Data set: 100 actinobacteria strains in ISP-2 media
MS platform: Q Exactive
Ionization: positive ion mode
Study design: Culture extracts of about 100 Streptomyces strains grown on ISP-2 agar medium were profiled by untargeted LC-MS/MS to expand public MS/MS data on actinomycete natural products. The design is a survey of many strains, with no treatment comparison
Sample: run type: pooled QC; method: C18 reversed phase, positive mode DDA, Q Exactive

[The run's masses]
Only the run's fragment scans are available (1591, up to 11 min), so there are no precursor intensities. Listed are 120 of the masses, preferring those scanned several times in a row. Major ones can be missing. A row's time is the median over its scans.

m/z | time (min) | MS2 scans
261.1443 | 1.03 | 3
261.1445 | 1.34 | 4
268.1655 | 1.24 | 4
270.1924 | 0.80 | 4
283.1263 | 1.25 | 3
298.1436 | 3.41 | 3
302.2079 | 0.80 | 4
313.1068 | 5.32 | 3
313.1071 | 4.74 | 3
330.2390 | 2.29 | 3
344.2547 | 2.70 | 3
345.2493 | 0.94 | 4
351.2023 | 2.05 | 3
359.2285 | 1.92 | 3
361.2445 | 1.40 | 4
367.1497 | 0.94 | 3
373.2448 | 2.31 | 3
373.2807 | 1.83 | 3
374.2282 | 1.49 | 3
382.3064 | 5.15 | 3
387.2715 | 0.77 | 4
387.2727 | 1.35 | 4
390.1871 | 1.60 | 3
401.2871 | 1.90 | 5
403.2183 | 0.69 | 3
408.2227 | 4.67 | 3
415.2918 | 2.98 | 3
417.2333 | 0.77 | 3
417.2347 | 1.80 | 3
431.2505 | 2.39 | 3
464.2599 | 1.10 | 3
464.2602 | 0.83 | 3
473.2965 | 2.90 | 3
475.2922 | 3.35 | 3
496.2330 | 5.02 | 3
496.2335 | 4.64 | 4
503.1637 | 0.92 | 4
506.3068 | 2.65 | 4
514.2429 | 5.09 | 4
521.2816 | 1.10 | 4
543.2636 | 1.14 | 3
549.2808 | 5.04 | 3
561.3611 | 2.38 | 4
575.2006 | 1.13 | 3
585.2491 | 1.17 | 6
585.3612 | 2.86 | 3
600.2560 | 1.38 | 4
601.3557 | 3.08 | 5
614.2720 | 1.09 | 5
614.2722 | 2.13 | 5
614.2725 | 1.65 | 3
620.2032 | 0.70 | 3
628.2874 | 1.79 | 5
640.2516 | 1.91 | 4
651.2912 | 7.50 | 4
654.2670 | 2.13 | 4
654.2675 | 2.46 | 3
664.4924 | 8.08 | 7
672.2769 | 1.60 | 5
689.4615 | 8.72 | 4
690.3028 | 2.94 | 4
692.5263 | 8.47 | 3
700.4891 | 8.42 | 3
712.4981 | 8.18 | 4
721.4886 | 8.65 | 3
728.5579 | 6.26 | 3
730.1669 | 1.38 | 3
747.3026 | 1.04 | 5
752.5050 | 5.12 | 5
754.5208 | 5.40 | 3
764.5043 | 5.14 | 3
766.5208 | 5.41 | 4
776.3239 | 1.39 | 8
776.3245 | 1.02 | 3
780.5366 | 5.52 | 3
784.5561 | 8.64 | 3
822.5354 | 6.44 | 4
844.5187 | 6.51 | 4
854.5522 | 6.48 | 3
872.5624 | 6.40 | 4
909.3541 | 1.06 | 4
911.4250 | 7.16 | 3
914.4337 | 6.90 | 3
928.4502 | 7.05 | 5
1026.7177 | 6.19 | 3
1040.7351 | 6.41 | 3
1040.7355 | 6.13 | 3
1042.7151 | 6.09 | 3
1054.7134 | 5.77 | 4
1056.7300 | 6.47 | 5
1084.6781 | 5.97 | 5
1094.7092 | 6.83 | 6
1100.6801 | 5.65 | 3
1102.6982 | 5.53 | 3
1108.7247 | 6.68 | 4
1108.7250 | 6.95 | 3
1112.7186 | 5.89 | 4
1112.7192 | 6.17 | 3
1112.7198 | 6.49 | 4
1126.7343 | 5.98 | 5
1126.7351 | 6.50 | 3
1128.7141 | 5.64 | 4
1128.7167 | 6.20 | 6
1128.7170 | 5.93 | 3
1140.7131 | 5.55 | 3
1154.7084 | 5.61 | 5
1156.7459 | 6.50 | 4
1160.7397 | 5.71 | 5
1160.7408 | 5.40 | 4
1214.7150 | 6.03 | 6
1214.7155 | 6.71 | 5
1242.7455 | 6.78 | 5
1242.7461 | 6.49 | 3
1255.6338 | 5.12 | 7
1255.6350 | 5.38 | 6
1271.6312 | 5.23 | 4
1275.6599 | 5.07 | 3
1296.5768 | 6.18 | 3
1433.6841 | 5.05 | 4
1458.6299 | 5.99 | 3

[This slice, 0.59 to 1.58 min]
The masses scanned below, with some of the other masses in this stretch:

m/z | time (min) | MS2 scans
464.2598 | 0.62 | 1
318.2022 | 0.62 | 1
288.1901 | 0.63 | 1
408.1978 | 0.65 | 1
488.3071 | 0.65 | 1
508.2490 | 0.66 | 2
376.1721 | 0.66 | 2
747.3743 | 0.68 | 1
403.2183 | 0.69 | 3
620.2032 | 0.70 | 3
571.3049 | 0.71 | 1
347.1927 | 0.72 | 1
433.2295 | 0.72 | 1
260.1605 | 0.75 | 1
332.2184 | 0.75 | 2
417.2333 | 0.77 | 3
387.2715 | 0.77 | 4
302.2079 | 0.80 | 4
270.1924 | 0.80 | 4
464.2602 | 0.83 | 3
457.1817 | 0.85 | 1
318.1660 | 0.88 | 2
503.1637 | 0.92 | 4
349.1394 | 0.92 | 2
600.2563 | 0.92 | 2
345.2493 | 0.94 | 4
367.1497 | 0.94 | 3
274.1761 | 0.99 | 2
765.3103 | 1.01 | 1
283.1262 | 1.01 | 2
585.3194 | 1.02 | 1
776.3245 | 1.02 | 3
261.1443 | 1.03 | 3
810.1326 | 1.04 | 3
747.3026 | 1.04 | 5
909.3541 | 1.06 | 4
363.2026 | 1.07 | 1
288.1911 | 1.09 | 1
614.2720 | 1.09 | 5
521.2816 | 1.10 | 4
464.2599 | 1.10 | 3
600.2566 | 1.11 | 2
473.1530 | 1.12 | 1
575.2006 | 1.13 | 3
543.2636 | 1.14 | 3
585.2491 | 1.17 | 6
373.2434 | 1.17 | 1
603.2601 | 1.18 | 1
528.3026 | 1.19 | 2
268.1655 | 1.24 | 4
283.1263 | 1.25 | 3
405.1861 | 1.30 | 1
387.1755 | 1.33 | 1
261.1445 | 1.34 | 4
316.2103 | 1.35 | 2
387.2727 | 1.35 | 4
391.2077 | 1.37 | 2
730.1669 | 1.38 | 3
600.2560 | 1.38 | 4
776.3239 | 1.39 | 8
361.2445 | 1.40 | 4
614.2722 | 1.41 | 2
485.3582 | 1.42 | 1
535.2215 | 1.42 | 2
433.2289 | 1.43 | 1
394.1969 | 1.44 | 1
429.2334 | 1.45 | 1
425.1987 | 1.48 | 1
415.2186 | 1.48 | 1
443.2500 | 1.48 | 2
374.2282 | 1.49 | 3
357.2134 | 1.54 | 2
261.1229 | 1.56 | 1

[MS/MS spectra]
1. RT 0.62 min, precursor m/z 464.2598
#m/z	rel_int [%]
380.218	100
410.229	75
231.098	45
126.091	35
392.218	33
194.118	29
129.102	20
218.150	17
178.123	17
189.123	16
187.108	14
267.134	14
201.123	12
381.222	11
Precursor loses 3 H2O to 410.229. Low-mass fragments fit 129.102 C6H13N2O+, 126.091 C7H12NO+. Formula: undetermined. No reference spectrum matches.

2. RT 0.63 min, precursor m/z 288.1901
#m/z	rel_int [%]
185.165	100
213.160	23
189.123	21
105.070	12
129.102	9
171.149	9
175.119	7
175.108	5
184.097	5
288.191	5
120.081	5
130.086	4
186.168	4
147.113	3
Best ion formula, uncertain: C13H26N3O4+. Estimated probability 0.69.
Annotated peaks:
m/z 105.070 C8H9+
m/z 120.081 C8H10N+
m/z 129.102 C6H13N2O+
m/z 130.086 C6H12NO2+
m/z 171.149 C9H19N2O+
m/z 175.108 C7H15N2O3+
m/z 184.097 C9H14NO3+
m/z 185.165 C10H21N2O+
m/z 189.123 C8H17N2O3+
m/z 213.160 C11H21N2O2+
m/z 288.191 C13H26N3O4+ precursor

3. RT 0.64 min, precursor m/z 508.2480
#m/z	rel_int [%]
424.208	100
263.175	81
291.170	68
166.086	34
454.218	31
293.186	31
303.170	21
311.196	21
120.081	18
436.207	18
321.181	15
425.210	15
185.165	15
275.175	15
Low-mass fragments fit 120.081 C8H10N+. Formula: undetermined. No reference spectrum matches.

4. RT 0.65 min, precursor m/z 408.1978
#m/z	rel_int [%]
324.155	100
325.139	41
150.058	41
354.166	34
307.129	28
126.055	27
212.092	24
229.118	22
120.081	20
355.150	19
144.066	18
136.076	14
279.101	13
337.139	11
Precursor loses 3 H2O to 354.166. Low-mass fragments fit 144.066 C6H10NO3+, 136.076 C8H10NO+, 126.055 C6H8NO2+, 120.081 C8H10N+. Formula: undetermined. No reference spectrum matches.

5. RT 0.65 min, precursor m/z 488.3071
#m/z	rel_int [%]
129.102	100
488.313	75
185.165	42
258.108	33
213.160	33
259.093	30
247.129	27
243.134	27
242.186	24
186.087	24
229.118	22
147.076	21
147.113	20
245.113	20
Low-mass fragments fit 147.113 C6H15N2O2+, 147.076 C5H11N2O3+, 129.102 C6H13N2O+. Formula: undetermined. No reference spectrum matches.

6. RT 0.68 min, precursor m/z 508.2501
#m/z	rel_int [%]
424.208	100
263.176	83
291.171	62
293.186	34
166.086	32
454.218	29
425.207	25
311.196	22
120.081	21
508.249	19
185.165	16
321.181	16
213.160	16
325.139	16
Precursor loses 3 H2O to 454.218. Low-mass fragments fit 166.086 C9H12NO2+, 120.081 C8H10N+. Formula: undetermined. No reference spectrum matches.

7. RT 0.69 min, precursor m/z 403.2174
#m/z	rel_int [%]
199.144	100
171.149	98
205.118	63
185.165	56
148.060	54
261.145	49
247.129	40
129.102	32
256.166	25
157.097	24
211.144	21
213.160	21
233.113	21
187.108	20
Low-mass fragments fit 171.149 C9H19N2O+, 157.097 C7H13N2O2+, 148.060 C5H10NO4+, 129.102 C6H13N2O+. Formula: undetermined. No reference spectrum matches.

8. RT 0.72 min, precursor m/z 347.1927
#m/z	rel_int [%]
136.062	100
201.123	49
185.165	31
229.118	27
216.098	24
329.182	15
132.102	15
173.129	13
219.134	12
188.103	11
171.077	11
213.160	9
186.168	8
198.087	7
Best ion formula, uncertain: C14H27N4O6+. Estimated probability 0.88.
Annotated peaks:
m/z 132.102 C6H14NO2+
m/z 171.077 C7H11N2O3+
m/z 173.129 C8H17N2O2+
m/z 185.165 C10H21N2O+
m/z 188.103 C7H14N3O3+
m/z 198.087 C8H12N3O3+
m/z 201.123 C9H17N2O3+
m/z 213.160 C11H21N2O2+
m/z 216.098 C8H14N3O4+
m/z 219.134 C9H19N2O4+
m/z 229.118 C10H17N2O4+
m/z 329.182 C14H25N4O5+
Structure candidates for C14H26N4O6 [M+H]+, most likely first:
Gln-Ser-Leu, CC(C)CC(NC(=O)C(CO)NC(=O)C(N)CCC(N)=O)C(=O)O, p=11%
Ser-Gln-Leu, CC(C)CC(NC(=O)C(CCC(N)=O)NC(=O)C(N)CO)C(=O)O, p=7%
Gln-Ser-Ile, CCC(C)C(NC(=O)C(CO)NC(=O)C(N)CCC(N)=O)C(=O)O, p=7%
none of these, p=75%

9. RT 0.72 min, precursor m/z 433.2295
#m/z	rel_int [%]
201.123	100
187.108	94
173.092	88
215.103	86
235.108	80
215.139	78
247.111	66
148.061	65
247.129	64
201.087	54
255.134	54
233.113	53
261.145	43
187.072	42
Best ion formula, uncertain: C18H33N4O8+. Estimated probability 0.81.
Annotated peaks:
m/z 148.061 C5H10NO4+
m/z 173.092 C7H13N2O3+
m/z 187.072 C7H11N2O4+
m/z 187.108 C8H15N2O3+
m/z 201.087 C8H13N2O4+
m/z 201.123 C9H17N2O3+
m/z 215.103 C9H15N2O4+
m/z 215.139 C10H19N2O3+
m/z 233.113 C9H17N2O5+
m/z 235.108 C12H15N2O3+
m/z 247.129 C10H19N2O5+
m/z 255.134 C12H19N2O4+
m/z 261.145 C11H21N2O5+

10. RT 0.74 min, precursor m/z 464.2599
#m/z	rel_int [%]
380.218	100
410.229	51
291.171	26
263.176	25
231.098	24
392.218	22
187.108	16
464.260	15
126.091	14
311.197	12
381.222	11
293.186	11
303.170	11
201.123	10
Best ion formula, uncertain: C20H38N3O9+. Estimated probability 0.59.
Annotated peaks:
m/z 126.091 C7H12NO+
m/z 187.108 C8H15N2O3+
m/z 201.123 C9H17N2O3+
m/z 231.098 C9H15N2O5+
m/z 303.170 C17H23N2O3+
m/z 311.197 C16H27N2O4+
m/z 380.218 C19H30N3O5+
m/z 392.218 C20H30N3O5+
m/z 410.229 C20H32N3O6+
m/z 464.260 C20H38N3O9+ precursor

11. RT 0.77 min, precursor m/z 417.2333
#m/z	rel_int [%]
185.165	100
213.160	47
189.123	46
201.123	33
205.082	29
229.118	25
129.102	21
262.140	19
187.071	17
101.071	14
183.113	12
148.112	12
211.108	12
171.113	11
Best ion formula, uncertain: C18H33N4O7+. This scan alone may not settle the call. Estimated probability 0.73.
Annotated peaks:
m/z 101.071 C4H9N2O+
m/z 129.102 C6H13N2O+
m/z 148.112 C10H14N+
m/z 171.113 C8H15N2O2+
m/z 183.113 C9H15N2O2+
m/z 185.165 C10H21N2O+
m/z 187.071 C7H11N2O4+
m/z 189.123 C8H17N2O3+
m/z 201.123 C9H17N2O3+
m/z 205.082 C7H13N2O5+
m/z 211.108 C10H15N2O3+
m/z 213.160 C11H21N2O2+
m/z 229.118 C10H17N2O4+
m/z 262.140 C10H20N3O5+
Structure candidates for C18H32N4O7 [M+H]+, most likely first:
CCC(C)C(N)C(=O)NC(C(=O)NC(CC(=O)O)C(=O)NC(C)C(=O)O)C(C)C (in silico), p=8%
CC(C)CC(N)C(=O)NC(C(=O)NC(CC(=O)O)C(=O)NC(C)C(=O)O)C(C)C (in silico), p=4%
none of these, p=88%

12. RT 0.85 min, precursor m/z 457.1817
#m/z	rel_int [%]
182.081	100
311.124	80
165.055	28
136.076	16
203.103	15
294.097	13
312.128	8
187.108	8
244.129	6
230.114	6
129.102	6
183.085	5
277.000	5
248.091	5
Best ion formula, uncertain: C20H29N2O10+. Estimated probability 0.57.
Annotated peaks:
m/z 129.102 C6H13N2O+
m/z 136.076 C8H10NO+
m/z 165.055 C9H9O3+
m/z 182.081 C9H12NO3+
m/z 187.108 C8H15N2O3+
m/z 203.103 C8H15N2O4+
m/z 248.091 C13H14NO4+
m/z 294.097 C14H16NO6+
m/z 311.124 C14H19N2O6+

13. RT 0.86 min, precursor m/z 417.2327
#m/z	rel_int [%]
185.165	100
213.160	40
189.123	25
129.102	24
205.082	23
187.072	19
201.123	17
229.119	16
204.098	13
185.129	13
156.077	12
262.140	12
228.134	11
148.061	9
Low-mass fragments fit 156.077 C6H10N3O2+, 148.061 C5H10NO4+, 129.102 C6H13N2O+. Formula: undetermined. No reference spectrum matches.

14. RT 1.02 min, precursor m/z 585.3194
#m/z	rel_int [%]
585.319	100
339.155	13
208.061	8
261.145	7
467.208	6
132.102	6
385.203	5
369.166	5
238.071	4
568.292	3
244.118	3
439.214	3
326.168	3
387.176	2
Precursor loses NH3 to 568.292. Low-mass fragments fit 132.102 C6H14NO2+. Formula: undetermined. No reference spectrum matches.

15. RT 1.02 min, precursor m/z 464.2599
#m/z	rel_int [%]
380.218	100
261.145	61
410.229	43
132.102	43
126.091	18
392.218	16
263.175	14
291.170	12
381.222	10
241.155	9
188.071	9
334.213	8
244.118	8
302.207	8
C20H38N3O9+; most likely C20H37N3O9 as [M+H]+. No structure assigned. This scan alone may not settle the call. Estimated probability 0.75.
Annotated peaks:
m/z 126.091 C7H12NO+
m/z 132.102 C6H14NO2+
m/z 188.071 C11H10NO2+
m/z 241.155 C12H21N2O3+
m/z 244.118 C11H18NO5+
m/z 261.145 C11H21N2O5+
m/z 302.207 C14H28N3O4+
m/z 334.213 C18H28N3O3+
m/z 380.218 C19H30N3O5+
m/z 392.218 C20H30N3O5+
m/z 410.229 C20H32N3O6+

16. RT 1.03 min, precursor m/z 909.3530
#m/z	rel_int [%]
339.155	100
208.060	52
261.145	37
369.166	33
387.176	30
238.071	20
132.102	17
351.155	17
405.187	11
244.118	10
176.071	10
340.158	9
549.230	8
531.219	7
Low-mass fragments fit 132.102 C6H14NO2+. Formula: undetermined. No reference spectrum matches.

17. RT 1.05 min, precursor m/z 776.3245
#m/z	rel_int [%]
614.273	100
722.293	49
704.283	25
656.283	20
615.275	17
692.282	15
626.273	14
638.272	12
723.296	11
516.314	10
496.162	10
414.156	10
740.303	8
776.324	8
Precursor loses 3 H2O to 722.293, C6H10O5 to 614.273. Formula: undetermined. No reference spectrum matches.

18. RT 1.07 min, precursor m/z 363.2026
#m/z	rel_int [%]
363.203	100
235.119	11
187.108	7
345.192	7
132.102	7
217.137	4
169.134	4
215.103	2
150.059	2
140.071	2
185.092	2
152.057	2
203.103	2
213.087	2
Precursor loses H2O to 345.192. Tentative formulas, best first: C18H27N4O4+ 0.90. If right, neutral C18H26N4O4, [M+H]+. Under C18H27N4O4+: assigned product ions: 345.192 C18H25N4O3+, 235.119 C11H15N4O2+, 215.103 C9H15N2O4+, 213.087 C9H13N2O4+, 203.103 C8H15N2O4+, 187.108 C8H15N2O3+, 185.092 C8H13N2O3+, 169.134 C9H17N2O+, 140.071 C7H10NO2+, 132.102 C6H14NO2+. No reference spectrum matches.

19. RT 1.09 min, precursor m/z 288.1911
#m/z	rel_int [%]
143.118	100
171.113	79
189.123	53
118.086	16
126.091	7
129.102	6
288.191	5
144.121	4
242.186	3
C13H26N3O4+; most likely C13H25N3O4 as [M+H]+. No structure assigned. Estimated probability 0.89.
Annotated peaks:
m/z 118.086 C5H12NO2+
m/z 126.091 C7H12NO+
m/z 129.102 C6H13N2O+
m/z 143.118 C7H15N2O+
m/z 171.113 C8H15N2O2+
m/z 189.123 C8H17N2O3+
m/z 288.191 C13H26N3O4+ precursor
Structure candidates for C13H25N3O4 [M+H]+, most likely first:
Gly-Leu-Val, CC(C)CC(NC(=O)CN)C(=O)NC(C(=O)O)C(C)C, p=6%
Gly-Ile-Val, CCC(C)C(NC(=O)CN)C(=O)NC(C(=O)O)C(C)C, p=4%
none of these, p=90%

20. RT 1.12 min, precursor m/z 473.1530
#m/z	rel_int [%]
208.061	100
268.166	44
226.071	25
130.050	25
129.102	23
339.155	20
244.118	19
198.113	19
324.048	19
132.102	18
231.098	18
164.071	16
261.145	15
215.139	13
Low-mass fragments fit 132.102 C6H14NO2+, 130.050 C5H8NO3+, 129.102 C6H13N2O+. Formula: undetermined. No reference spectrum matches.

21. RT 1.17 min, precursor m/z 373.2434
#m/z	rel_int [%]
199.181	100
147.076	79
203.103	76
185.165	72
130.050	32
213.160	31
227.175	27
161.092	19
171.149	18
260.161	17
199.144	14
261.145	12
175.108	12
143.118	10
Low-mass fragments fit 171.149 C9H19N2O+, 161.092 C6H13N2O3+, 147.076 C5H11N2O3+, 143.118 C7H15N2O+, 130.050 C5H8NO3+. Formula: undetermined. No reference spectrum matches.

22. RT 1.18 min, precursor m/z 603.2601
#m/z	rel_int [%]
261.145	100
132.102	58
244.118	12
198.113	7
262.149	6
Best ion formula, uncertain: C23H43N2O16+. This ion alone may not settle the call. Estimated probability 0.66.
Annotated peaks:
m/z 132.102 C6H14NO2+
m/z 198.113 C10H16NO3+
m/z 244.118 C11H18NO5+
m/z 261.145 C11H21N2O5+

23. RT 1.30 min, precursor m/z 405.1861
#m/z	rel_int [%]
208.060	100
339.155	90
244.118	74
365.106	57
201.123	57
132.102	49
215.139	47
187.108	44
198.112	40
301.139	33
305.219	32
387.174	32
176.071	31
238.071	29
Best ion formula, uncertain: C17H29N2O9+. This scan alone may not settle the call. Estimated probability 0.54.
Annotated peaks:
m/z 132.102 C6H14NO2+
m/z 176.071 C10H10NO2+
m/z 187.108 C8H15N2O3+
m/z 198.112 C10H16NO3+
m/z 201.123 C9H17N2O3+
m/z 208.060 C10H10NO4+
m/z 215.139 C10H19N2O3+
m/z 244.118 C11H18NO5+
m/z 301.139 C13H21N2O6+
m/z 339.155 C16H23N2O6+

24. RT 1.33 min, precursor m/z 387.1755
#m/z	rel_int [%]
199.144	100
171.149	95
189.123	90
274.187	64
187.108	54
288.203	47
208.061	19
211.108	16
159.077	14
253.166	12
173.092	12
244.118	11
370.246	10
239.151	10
Low-mass fragments fit 173.092 C7H13N2O3+, 171.149 C9H19N2O+, 159.077 C6H11N2O3+. Formula: undetermined. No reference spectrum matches.

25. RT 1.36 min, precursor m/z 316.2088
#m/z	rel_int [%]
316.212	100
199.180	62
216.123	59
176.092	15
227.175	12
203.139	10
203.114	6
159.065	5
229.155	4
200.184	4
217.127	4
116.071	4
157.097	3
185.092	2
Low-mass fragments fit 116.071 C5H10NO2+. Formula: undetermined. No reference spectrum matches.

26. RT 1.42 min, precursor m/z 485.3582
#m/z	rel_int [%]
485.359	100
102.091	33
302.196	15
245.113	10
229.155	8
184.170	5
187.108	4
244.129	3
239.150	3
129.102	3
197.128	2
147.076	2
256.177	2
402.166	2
[M+H]+ of C26H48N2O6; a weak lead is CC1(C)CC(OC(=O)CCC(=O)OC2CC(C)(C)N(CCO)C(C)(C)C2)CC(C)(C)N1CCO or something close to it. Estimated probability 0.51.
Annotated peaks:
m/z 102.091 C5H12NO+
m/z 129.102 C6H13N2O+
m/z 147.076 C5H11N2O3+
m/z 184.170 C11H22NO+
m/z 187.108 C8H15N2O3+
m/z 197.128 C10H17N2O2+
m/z 229.155 C11H21N2O3+
m/z 245.113 C10H17N2O5+
m/z 302.196 C15H28NO5+
m/z 485.359 C26H49N2O6+ precursor
Structure candidates for C26H48N2O6 [M+H]+, most likely first:
CC1(C)CC(OC(=O)CCC(=O)OC2CC(C)(C)N(CCO)C(C)(C)C2)CC(C)(C)N1CCO, p=20%
CCON1C(C)(C)CC(OC(=O)CCC(=O)OC2CC(C)(C)N(OCC)C(C)(C)C2)CC1(C)C, p=4%
none of these, p=76%

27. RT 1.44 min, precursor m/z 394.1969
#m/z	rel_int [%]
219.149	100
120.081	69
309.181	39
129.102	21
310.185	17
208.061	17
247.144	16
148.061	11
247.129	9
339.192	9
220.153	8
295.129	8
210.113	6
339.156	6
[M+H]+ of C19H27N3O6; a weak lead is Phe-Val-Glu, CC(C)C(NC(=O)C(N)Cc1ccccc1)C(=O)NC(CCC(=O)O)C(=O)O or something close to it. Estimated probability 0.51.
Annotated peaks:
m/z 120.081 C8H10N+
m/z 129.102 C6H13N2O+
m/z 148.061 C5H10NO4+
m/z 208.061 C10H10NO4+
m/z 210.113 C11H16NO3+
m/z 219.149 C13H19N2O+
m/z 247.129 C10H19N2O5+
m/z 247.144 C14H19N2O2+
m/z 295.129 C14H19N2O5+
m/z 309.181 C16H25N2O4+
m/z 339.156 C16H23N2O6+
m/z 339.192 C17H27N2O5+
Structure candidates for C19H27N3O6 [M+H]+, most likely first:
Phe-Val-Glu, CC(C)C(NC(=O)C(N)Cc1ccccc1)C(=O)NC(CCC(=O)O)C(=O)O, p=8%
Val-Phe-Glu, CC(C)C(N)C(=O)NC(Cc1ccccc1)C(=O)NC(CCC(=O)O)C(=O)O, p=6%
none of these, p=86%

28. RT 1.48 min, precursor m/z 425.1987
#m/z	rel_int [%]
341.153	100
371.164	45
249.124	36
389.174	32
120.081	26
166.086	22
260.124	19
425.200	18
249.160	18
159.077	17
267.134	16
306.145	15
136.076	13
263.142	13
Low-mass fragments fit 166.086 C9H12NO2+, 159.077 C6H11N2O3+, 136.076 C8H10NO+, 120.081 C8H10N+. Formula: undetermined. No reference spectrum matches.

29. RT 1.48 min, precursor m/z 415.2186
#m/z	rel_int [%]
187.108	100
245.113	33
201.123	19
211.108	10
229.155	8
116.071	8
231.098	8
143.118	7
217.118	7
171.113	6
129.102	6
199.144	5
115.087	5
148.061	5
Best ion formula, uncertain: C18H31N4O7+. This ion alone may not settle the call. Estimated probability 0.72.
Annotated peaks:
m/z 115.087 C5H11N2O+
m/z 116.071 C5H10NO2+
m/z 129.102 C6H13N2O+
m/z 143.118 C7H15N2O+
m/z 148.061 C5H10NO4+
m/z 171.113 C8H15N2O2+
m/z 187.108 C8H15N2O3+
m/z 199.144 C10H19N2O2+
m/z 201.123 C9H17N2O3+
m/z 211.108 C10H15N2O3+
m/z 217.118 C9H17N2O4+
m/z 229.155 C11H21N2O3+
m/z 231.098 C9H15N2O5+
m/z 245.113 C10H17N2O5+

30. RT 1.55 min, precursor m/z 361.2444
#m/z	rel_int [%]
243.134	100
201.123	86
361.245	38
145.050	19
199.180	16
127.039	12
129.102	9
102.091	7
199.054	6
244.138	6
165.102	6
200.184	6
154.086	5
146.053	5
[M+H]+ of C16H32N4O5, probably CC(=O)N(O)CCCCCNC(=O)CCC(=O)N(O)CCCCCN. Estimated probability 0.72.
Annotated peaks:
m/z 102.091 C5H12NO+
m/z 127.039 C6H7O3+
m/z 129.102 C6H13N2O+
m/z 145.050 C6H9O4+
m/z 154.086 C8H12NO2+
m/z 165.102 C9H13N2O+
m/z 199.180 C11H23N2O+
m/z 201.123 C9H17N2O3+
m/z 243.134 C11H19N2O4+ (piece *C(=O)CCC(=O)NCCCCCN(O)C(C)=O)
m/z 361.245 C16H33N4O5+ precursor
Structure candidates for C16H32N4O5 [M+H]+, most likely first:
CC(=O)N(O)CCCCCNC(=O)CCC(=O)N(O)CCCCCN, p=72%
none of these, p=28%

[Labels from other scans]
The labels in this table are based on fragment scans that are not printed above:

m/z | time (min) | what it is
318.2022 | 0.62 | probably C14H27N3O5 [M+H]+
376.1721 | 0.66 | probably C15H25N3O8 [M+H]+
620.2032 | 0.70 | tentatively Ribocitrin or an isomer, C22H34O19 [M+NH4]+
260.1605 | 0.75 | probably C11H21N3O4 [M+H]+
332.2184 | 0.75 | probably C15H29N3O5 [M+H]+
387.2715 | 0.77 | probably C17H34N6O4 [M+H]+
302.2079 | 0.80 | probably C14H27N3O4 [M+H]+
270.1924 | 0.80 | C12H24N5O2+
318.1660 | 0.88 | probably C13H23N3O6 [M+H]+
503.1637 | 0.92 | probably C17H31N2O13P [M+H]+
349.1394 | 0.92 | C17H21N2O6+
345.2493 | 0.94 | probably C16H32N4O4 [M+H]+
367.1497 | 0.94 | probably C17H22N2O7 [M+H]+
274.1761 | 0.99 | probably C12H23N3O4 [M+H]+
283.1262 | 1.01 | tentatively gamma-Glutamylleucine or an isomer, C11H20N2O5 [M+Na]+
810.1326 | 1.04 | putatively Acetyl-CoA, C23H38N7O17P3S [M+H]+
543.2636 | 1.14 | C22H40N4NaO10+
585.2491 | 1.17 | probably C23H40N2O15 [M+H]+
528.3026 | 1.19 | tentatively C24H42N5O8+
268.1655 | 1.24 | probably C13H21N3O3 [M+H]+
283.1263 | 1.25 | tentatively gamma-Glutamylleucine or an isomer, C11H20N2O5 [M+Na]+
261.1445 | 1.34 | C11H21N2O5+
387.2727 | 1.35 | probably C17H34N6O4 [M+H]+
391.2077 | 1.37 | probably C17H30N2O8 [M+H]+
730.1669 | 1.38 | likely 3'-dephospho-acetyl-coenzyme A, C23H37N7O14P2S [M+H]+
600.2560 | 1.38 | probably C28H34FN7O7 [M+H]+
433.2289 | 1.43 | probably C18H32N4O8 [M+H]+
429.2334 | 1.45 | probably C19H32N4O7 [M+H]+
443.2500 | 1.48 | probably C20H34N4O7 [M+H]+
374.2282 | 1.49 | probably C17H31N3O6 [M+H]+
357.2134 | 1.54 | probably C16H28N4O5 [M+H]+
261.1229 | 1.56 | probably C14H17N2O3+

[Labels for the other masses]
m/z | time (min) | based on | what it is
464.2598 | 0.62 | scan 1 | not assigned
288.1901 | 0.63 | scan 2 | tentatively C13H26N3O4+
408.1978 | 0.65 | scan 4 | not assigned
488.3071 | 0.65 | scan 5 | not assigned
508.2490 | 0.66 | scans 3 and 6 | not assigned
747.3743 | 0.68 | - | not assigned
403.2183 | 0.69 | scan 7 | not assigned
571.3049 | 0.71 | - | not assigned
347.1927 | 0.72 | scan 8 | tentatively C14H27N4O6+
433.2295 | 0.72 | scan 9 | tentatively C18H33N4O8+
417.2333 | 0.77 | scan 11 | tentatively C18H33N4O7+
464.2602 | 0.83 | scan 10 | tentatively C20H38N3O9+
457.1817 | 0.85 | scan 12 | tentatively C20H29N2O10+
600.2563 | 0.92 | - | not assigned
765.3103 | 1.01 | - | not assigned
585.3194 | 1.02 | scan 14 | not assigned
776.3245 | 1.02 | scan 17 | not assigned
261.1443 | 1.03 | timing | probably [M+H]+ of the molecule that gives 283.1262 (tentatively gamma-Glutamylleucine or an isomer)
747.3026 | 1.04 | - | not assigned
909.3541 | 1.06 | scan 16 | not assigned
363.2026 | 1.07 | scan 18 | not assigned
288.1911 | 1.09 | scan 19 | probably C13H25N3O4 [M+H]+
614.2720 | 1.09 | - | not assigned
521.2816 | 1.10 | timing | probably [2M+H]+ of the molecule that gives 283.1262 (tentatively gamma-Glutamylleucine or an isomer)
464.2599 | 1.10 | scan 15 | probably C20H37N3O9 [M+H]+
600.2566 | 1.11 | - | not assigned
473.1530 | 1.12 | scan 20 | not assigned
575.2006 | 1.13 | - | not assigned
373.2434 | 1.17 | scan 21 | not assigned
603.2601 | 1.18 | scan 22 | tentatively C23H43N2O16+
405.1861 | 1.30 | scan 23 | tentatively C17H29N2O9+
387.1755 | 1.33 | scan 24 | not assigned
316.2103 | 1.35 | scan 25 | not assigned
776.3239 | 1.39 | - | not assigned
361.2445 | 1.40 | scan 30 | likely CC(=O)N(O)CCCCCNC(=O)CCC(=O)N(O)CCCCCN, C16H32N4O5 [M+H]+
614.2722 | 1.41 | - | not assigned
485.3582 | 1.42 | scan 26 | tentatively CC1(C)CC(OC(=O)CCC(=O)OC2CC(C)(C)N(CCO)C(C)(C)C2)CC(C)(C)N1CCO or an isomer, C26H48N2O6 [M+H]+, usually a lab contaminant
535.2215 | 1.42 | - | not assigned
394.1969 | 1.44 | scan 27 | tentatively Phe-Val-Glu or an isomer, C19H27N3O6 [M+H]+
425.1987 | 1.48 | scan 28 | not assigned
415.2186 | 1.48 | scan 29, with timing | probably [M+H-H2O]+ of the molecule that gives 433.2289 (C18H32N4O8)

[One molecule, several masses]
- At 1.01 min, 3 masses probably come from one molecule, tentatively gamma-Glutamylleucine or an isomer (C11H20N2O5): 283.1262 [M+Na]+, 261.1443 [M+H]+ and 521.2816 [2M+H]+.
- At 1.43 min, 2 masses probably come from one molecule, C18H32N4O8: 433.2289 [M+H]+ and 415.2186 [M+H-H2O]+.